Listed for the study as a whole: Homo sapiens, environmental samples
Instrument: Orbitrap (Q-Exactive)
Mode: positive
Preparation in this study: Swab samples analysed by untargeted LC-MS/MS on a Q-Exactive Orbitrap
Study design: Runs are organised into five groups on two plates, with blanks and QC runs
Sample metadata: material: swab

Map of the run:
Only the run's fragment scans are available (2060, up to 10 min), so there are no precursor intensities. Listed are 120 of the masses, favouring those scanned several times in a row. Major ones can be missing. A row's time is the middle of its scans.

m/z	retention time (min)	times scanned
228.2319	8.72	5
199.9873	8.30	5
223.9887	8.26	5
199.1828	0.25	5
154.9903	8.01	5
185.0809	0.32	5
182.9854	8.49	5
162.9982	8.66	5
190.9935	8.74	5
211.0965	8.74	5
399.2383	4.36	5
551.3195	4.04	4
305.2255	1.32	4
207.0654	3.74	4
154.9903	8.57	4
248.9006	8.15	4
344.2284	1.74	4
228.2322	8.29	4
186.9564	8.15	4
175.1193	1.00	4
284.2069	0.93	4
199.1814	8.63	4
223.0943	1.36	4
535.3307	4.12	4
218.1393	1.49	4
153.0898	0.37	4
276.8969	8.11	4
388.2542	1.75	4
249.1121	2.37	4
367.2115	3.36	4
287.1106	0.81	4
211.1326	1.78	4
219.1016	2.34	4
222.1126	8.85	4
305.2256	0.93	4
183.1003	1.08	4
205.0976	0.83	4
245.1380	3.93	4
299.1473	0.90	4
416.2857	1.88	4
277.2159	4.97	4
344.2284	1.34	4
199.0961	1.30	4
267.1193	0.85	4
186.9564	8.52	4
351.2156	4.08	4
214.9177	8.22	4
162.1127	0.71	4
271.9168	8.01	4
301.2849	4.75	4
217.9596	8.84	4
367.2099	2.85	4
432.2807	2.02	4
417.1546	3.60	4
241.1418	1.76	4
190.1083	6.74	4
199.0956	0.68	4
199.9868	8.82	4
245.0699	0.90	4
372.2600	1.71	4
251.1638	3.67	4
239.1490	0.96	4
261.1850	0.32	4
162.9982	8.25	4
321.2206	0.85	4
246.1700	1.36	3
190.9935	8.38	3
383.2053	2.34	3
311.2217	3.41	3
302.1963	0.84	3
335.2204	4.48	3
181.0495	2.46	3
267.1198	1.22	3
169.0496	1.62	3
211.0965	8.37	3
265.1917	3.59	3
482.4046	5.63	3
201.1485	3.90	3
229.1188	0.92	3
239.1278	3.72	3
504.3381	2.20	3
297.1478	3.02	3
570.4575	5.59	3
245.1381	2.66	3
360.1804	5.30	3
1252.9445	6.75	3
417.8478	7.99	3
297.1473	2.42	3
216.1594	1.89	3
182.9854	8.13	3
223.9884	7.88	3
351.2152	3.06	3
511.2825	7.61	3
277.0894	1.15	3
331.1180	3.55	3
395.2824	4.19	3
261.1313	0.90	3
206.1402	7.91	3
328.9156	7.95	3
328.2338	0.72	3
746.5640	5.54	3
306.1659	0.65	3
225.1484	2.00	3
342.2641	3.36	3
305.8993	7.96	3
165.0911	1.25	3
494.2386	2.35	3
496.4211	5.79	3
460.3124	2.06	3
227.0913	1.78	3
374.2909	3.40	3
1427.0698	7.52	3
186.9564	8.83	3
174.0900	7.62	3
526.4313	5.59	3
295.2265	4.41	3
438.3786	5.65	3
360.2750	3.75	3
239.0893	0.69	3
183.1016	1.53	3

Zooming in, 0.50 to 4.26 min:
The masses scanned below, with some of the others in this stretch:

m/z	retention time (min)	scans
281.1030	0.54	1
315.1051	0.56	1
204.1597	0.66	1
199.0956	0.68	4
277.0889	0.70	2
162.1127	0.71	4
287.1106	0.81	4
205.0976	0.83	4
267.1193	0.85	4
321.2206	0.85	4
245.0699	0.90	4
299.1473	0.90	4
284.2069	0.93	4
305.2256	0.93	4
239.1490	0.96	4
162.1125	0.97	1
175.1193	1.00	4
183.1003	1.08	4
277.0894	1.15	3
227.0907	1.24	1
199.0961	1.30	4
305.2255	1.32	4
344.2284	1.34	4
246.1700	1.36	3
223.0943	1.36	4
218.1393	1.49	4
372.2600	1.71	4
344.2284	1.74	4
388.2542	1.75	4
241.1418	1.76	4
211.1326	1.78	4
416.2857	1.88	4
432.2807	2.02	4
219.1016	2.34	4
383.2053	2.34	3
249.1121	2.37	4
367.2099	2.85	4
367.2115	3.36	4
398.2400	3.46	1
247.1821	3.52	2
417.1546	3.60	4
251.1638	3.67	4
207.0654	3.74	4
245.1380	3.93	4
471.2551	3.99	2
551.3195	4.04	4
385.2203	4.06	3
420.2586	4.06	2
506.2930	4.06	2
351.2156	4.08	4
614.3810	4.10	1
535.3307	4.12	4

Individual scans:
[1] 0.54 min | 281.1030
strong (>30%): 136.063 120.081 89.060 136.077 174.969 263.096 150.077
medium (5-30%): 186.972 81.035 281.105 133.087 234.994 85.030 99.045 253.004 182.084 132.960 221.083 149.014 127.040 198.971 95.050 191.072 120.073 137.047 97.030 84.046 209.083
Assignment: Losses from the precursor: C2H4O2 to 221.083. Fragments with one fitting formula: 150.077 C6H8N5+, 127.040 C6H7O3+, 120.081 C8H10N+, 89.060 C4H9O2+. Possible markers: 120.081 (phenylalanine immonium), 89.060 (polyethylene glycol unit).

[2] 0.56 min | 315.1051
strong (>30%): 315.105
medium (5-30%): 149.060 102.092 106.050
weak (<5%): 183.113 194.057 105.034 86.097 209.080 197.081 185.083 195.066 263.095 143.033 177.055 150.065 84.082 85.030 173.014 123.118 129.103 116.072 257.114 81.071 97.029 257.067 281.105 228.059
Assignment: Fragments with one fitting formula: 129.103 C6H13N2O+, 106.050 C3H8NO3+, 102.092 C5H12NO+, 86.097 C5H12N+. Possible markers: 86.097 (leucine or isoleucine immonium).

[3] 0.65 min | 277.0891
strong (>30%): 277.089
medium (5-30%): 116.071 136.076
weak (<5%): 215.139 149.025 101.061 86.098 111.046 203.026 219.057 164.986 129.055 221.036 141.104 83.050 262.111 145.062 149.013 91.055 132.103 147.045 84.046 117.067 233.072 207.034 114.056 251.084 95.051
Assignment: Fragments with one fitting formula: 116.071 C5H10NO2+.

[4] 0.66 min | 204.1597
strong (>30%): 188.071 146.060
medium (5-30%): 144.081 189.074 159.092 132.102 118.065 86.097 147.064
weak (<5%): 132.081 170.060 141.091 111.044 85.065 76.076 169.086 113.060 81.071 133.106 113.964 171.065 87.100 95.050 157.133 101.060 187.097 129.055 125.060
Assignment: Tentative composition C10H22NO3+. Another ion of the same compound would help confirm this. Some main peaks are unassigned, so the spectrum may be mixed.

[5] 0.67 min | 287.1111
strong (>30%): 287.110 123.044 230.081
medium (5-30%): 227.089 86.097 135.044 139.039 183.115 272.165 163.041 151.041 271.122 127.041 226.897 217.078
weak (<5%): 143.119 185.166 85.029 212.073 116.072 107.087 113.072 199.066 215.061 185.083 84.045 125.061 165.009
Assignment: Fragments with one fitting formula: 139.039 C7H7O3+, 123.044 C7H7O2+, 86.097 C5H12N+. Possible markers: 86.097 (leucine or isoleucine immonium).

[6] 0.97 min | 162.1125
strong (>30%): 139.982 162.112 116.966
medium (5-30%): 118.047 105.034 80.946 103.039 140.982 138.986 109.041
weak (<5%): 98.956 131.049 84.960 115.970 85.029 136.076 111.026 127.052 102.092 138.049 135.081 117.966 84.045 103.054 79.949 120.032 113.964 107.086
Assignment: Tentative composition C7H16NO3+. Some main peaks are unassigned, so the spectrum may be mixed.

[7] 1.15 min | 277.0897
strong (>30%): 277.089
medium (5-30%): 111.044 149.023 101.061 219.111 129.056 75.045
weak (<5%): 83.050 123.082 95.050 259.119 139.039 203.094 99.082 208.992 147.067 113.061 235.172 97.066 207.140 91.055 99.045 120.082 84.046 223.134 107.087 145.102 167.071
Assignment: Fragments with one fitting formula: 139.039 C7H7O3+, 111.044 C6H7O2+.

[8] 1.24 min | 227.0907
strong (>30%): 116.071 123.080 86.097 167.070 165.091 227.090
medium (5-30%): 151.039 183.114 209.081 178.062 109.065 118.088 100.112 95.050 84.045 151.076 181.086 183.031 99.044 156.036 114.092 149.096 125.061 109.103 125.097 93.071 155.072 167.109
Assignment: Losses from the precursor: H2O to 209.081, CH2O2 to 181.086, C2H4O2 to 167.070, C5H8O4 to 95.050. Fragments with one fitting formula: 151.076 C9H11O2+, 116.071 C5H10NO2+, 109.065 C7H9O+, 99.044 C5H7O2+, 95.050 C6H7O+, 84.045 C4H6NO+. Possible markers: 84.045 (glutamate or glutamine fragment).

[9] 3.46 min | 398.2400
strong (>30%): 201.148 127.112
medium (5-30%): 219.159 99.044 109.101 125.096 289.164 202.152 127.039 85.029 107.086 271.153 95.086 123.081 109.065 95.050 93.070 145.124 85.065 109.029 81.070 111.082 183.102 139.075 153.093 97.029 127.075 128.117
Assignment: Fragments with one fitting formula: 127.112 C8H15O+, 127.075 C7H11O2+, 127.039 C6H7O3+, 109.101 C8H13+, 109.065 C7H9O+, 109.029 C6H5O2+, 107.086 C8H11+, 99.044 C5H7O2+, 97.029 C5H5O2+, 95.086 C7H11+, 95.050 C6H7O+, 93.070 C7H9+, 85.065 C5H9O+, 85.029 C4H5O2+, 81.070 C6H9+.

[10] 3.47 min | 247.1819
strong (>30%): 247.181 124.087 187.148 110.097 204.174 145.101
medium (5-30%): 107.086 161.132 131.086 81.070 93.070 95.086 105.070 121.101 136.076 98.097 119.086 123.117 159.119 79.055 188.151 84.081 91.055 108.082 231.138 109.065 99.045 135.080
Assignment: Fragments with one fitting formula: 161.132 C12H17+, 145.101 C11H13+, 136.076 C8H10NO+, 135.080 C9H11O+, 131.086 C10H11+, 123.117 C9H15+, 119.086 C9H11+, 110.097 C7H12N+, 109.065 C7H9O+, 107.086 C8H11+, 105.070 C8H9+, 98.097 C6H12N+, 95.086 C7H11+, 93.070 C7H9+, 91.055 C7H7+, 84.081 C5H10N+, 81.070 C6H9+, 79.055 C6H7+. Possible markers: 136.076 (tyrosine immonium).

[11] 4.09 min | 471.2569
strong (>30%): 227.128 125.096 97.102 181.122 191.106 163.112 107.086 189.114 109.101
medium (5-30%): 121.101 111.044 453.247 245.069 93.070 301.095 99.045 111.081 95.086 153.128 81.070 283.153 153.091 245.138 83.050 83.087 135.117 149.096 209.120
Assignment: Losses from the precursor: H2O to 453.247. Fragments with one fitting formula: 163.112 C11H15O+, 153.128 C10H17O+, 149.096 C10H13O+, 135.117 C10H15+, 111.081 C7H11O+, 111.044 C6H7O2+, 109.101 C8H13+, 107.086 C8H11+, 99.045 C5H7O2+, 97.102 C7H13+, 95.086 C7H11+, 93.070 C7H9+, 83.050 C5H7O+, 81.070 C6H9+.

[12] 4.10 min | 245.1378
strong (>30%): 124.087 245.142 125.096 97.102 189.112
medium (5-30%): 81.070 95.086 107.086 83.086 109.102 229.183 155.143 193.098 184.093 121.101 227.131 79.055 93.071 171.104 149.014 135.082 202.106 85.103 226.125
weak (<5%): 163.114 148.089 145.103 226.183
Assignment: Tentative composition C12H21O5+. (p = 0.67).
Peaks: 81.070: C6H9+; 83.086: C6H11+; 95.086: C7H11+; 97.102: C7H13+; 107.086: C8H11+; 109.102: C8H13+; 155.143: C10H19O+; 189.112: C9H17O4+

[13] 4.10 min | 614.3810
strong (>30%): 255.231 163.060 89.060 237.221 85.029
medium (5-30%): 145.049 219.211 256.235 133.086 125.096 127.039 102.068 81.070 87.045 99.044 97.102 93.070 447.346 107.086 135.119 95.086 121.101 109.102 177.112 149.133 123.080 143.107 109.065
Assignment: Ranked ion formulas (unconfirmed): C32H57NO8P+ 0.47. Fragments with one fitting formula: 149.133 C11H17+, 143.107 C8H15O2+, 133.086 C6H13O3+, 127.039 C6H7O3+, 109.102 C8H13+, 109.065 C7H9O+, 107.086 C8H11+, 99.044 C5H7O2+, 97.102 C7H13+, 95.086 C7H11+, 93.070 C7H9+, 89.060 C4H9O2+, 87.045 C4H7O2+, 85.029 C4H5O2+, 81.070 C6H9+. Possible markers: 133.086 (polyethylene glycol unit), 89.060 (polyethylene glycol unit).

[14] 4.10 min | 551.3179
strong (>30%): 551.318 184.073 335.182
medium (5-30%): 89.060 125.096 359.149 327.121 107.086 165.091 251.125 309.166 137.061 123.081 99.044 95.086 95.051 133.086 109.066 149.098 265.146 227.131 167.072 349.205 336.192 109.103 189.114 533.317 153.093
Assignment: Fragments with one fitting formula: 133.086 C6H13O3+, 107.086 C8H11+, 99.044 C5H7O2+, 95.086 C7H11+, 89.060 C4H9O2+. Possible markers: 133.086 (polyethylene glycol unit), 89.060 (polyethylene glycol unit).

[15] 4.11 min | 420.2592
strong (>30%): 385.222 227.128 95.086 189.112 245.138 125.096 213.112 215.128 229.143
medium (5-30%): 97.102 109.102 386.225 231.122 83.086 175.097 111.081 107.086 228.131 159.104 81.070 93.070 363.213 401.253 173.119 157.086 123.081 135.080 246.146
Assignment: Tentative composition C20H38NO8+.
Peaks: 81.070: C6H9+; 83.086: C6H11+; 93.070: C7H9+; 95.086: C7H11+; 97.102: C7H13+; 107.086: C8H11+; 109.102: C8H13+; 111.081: C7H11O+; 135.080: C9H11O+; 157.086: C8H13O3+; 159.104: C11H13N+•; 173.119: C12H15N+•; 175.097: C8H15O4+; 189.112: C9H17O4+; 213.112: C11H17O4+; 215.128: C11H19O4+; 227.128: C12H19O4+; 229.143: C12H21O4+; 231.122: C11H19O5+; 245.138: C12H21O5+; 385.222: C20H33O7+

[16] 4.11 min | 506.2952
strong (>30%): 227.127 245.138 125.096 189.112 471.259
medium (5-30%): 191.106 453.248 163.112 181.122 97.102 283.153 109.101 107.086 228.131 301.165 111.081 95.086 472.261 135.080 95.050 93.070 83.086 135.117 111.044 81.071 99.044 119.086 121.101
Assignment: Tentative composition C24H44NO10+. (p = 0.88).
Peaks: 81.071: C6H9+; 83.086: C6H11+; 93.070: C7H9+; 95.050: C6H7O+; 95.086: C7H11+; 97.102: C7H13+; 99.044: C5H7O2+; 107.086: C8H11+; 109.101: C8H13+; 111.044: C6H7O2+; 111.081: C7H11O+; 119.086: C9H11+; 135.080: C9H11O+; 135.117: C10H15+; 163.112: C11H15O+; 181.122: C11H17O2+; 189.112: C9H17O4+; 191.106: C12H15O2+; 227.127: C12H19O4+; 245.138: C12H21O5+; 283.153: C15H23O5+; 301.165: C15H25O6+; 453.248: C24H37O8+; 471.259: C24H39O9+

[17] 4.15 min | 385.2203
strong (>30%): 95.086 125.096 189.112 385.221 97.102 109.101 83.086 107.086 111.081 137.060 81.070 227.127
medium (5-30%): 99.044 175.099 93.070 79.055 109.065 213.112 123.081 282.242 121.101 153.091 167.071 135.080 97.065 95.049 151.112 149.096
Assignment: Tentative composition C20H33O7+. Another ion of the same compound would help confirm this. (p = 0.66).
Peaks: 79.055: C6H7+; 81.070: C6H9+; 83.086: C6H11+; 93.070: C7H9+; 95.049: C6H7O+; 95.086: C7H11+; 97.065: C6H9O+; 97.102: C7H13+; 99.044: C5H7O2+; 107.086: C8H11+; 109.065: C7H9O+; 109.101: C8H13+; 111.081: C7H11O+; 135.080: C9H11O+; 137.060: C8H9O2+; 149.096: C10H13O+; 151.112: C10H15O+; 153.091: C9H13O2+; 167.071: C9H11O3+; 189.112: C9H17O4+; 213.112: C11H17O4+; 227.127: C12H19O4+; 385.221: precursor

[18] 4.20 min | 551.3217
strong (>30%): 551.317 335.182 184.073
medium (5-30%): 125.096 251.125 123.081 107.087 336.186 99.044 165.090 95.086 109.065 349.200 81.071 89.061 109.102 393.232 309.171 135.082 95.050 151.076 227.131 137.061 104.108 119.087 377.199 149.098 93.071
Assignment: Fragments with one fitting formula: 151.076 C9H11O2+, 109.065 C7H9O+, 99.044 C5H7O2+, 95.086 C7H11+, 81.071 C6H9+.

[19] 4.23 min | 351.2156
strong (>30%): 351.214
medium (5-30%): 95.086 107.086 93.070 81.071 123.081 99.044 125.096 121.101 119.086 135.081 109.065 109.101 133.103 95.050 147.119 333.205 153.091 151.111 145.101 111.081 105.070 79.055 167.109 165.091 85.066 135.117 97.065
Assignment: Tentative composition C18H32NaO5+. (p = 0.58).
Peaks: 79.055: C6H7+; 81.071: C6H9+; 93.070: C7H9+; 95.050: C6H7O+; 95.086: C7H11+; 97.065: C6H9O+; 99.044: C5H7O2+; 105.070: C8H9+; 107.086: C8H11+; 109.065: C7H9O+; 109.101: C8H13+; 111.081: C7H11O+; 119.086: C9H11+; 135.081: C9H11O+; 135.117: C10H15+; 145.101: C11H13+; 151.111: C10H15O+; 153.091: C9H13O2+; 165.091: C10H13O2+; 333.205: C18H30NaO4+; 351.214: precursor

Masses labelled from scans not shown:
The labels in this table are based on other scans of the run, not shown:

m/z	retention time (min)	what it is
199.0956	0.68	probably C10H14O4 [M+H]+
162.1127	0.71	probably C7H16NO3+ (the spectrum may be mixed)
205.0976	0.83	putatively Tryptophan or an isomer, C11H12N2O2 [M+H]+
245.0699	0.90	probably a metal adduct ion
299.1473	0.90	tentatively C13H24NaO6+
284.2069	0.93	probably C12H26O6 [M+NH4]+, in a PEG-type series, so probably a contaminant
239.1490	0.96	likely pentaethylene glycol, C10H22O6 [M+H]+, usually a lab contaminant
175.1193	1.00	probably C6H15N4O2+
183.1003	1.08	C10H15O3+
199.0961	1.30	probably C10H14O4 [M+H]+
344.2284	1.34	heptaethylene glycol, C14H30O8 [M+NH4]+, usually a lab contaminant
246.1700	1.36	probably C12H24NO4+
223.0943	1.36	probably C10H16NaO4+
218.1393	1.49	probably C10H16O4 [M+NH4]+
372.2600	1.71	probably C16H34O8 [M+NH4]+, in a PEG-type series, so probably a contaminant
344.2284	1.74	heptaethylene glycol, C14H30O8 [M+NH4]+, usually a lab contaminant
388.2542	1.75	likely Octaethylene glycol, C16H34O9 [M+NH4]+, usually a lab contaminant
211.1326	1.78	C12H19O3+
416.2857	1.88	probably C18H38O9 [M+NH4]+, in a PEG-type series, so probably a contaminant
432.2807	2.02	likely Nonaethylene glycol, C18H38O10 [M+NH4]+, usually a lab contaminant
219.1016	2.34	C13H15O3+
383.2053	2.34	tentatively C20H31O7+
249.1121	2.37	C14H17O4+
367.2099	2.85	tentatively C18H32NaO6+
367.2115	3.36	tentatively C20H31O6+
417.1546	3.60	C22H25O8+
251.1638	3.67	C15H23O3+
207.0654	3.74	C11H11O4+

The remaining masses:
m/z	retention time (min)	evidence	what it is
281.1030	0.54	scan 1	unlabelled
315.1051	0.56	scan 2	unlabelled
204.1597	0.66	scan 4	tentatively C10H22NO3+ (the spectrum may be mixed)
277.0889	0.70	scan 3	unlabelled
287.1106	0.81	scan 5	unlabelled
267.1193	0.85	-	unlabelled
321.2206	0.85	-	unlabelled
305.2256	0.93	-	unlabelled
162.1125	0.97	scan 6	tentatively C7H16NO3+ (the spectrum may be mixed)
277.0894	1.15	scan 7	unlabelled
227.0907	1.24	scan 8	unlabelled
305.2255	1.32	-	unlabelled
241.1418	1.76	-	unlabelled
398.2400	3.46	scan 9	unlabelled
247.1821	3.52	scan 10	unlabelled
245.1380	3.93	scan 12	tentatively C12H21O5+
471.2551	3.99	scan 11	unlabelled
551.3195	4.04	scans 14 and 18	unlabelled
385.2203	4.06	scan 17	tentatively C20H33O7+
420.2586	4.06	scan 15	tentatively C20H38NO8+
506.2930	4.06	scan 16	tentatively C24H44NO10+
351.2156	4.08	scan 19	tentatively C18H32NaO5+
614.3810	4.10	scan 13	unlabelled
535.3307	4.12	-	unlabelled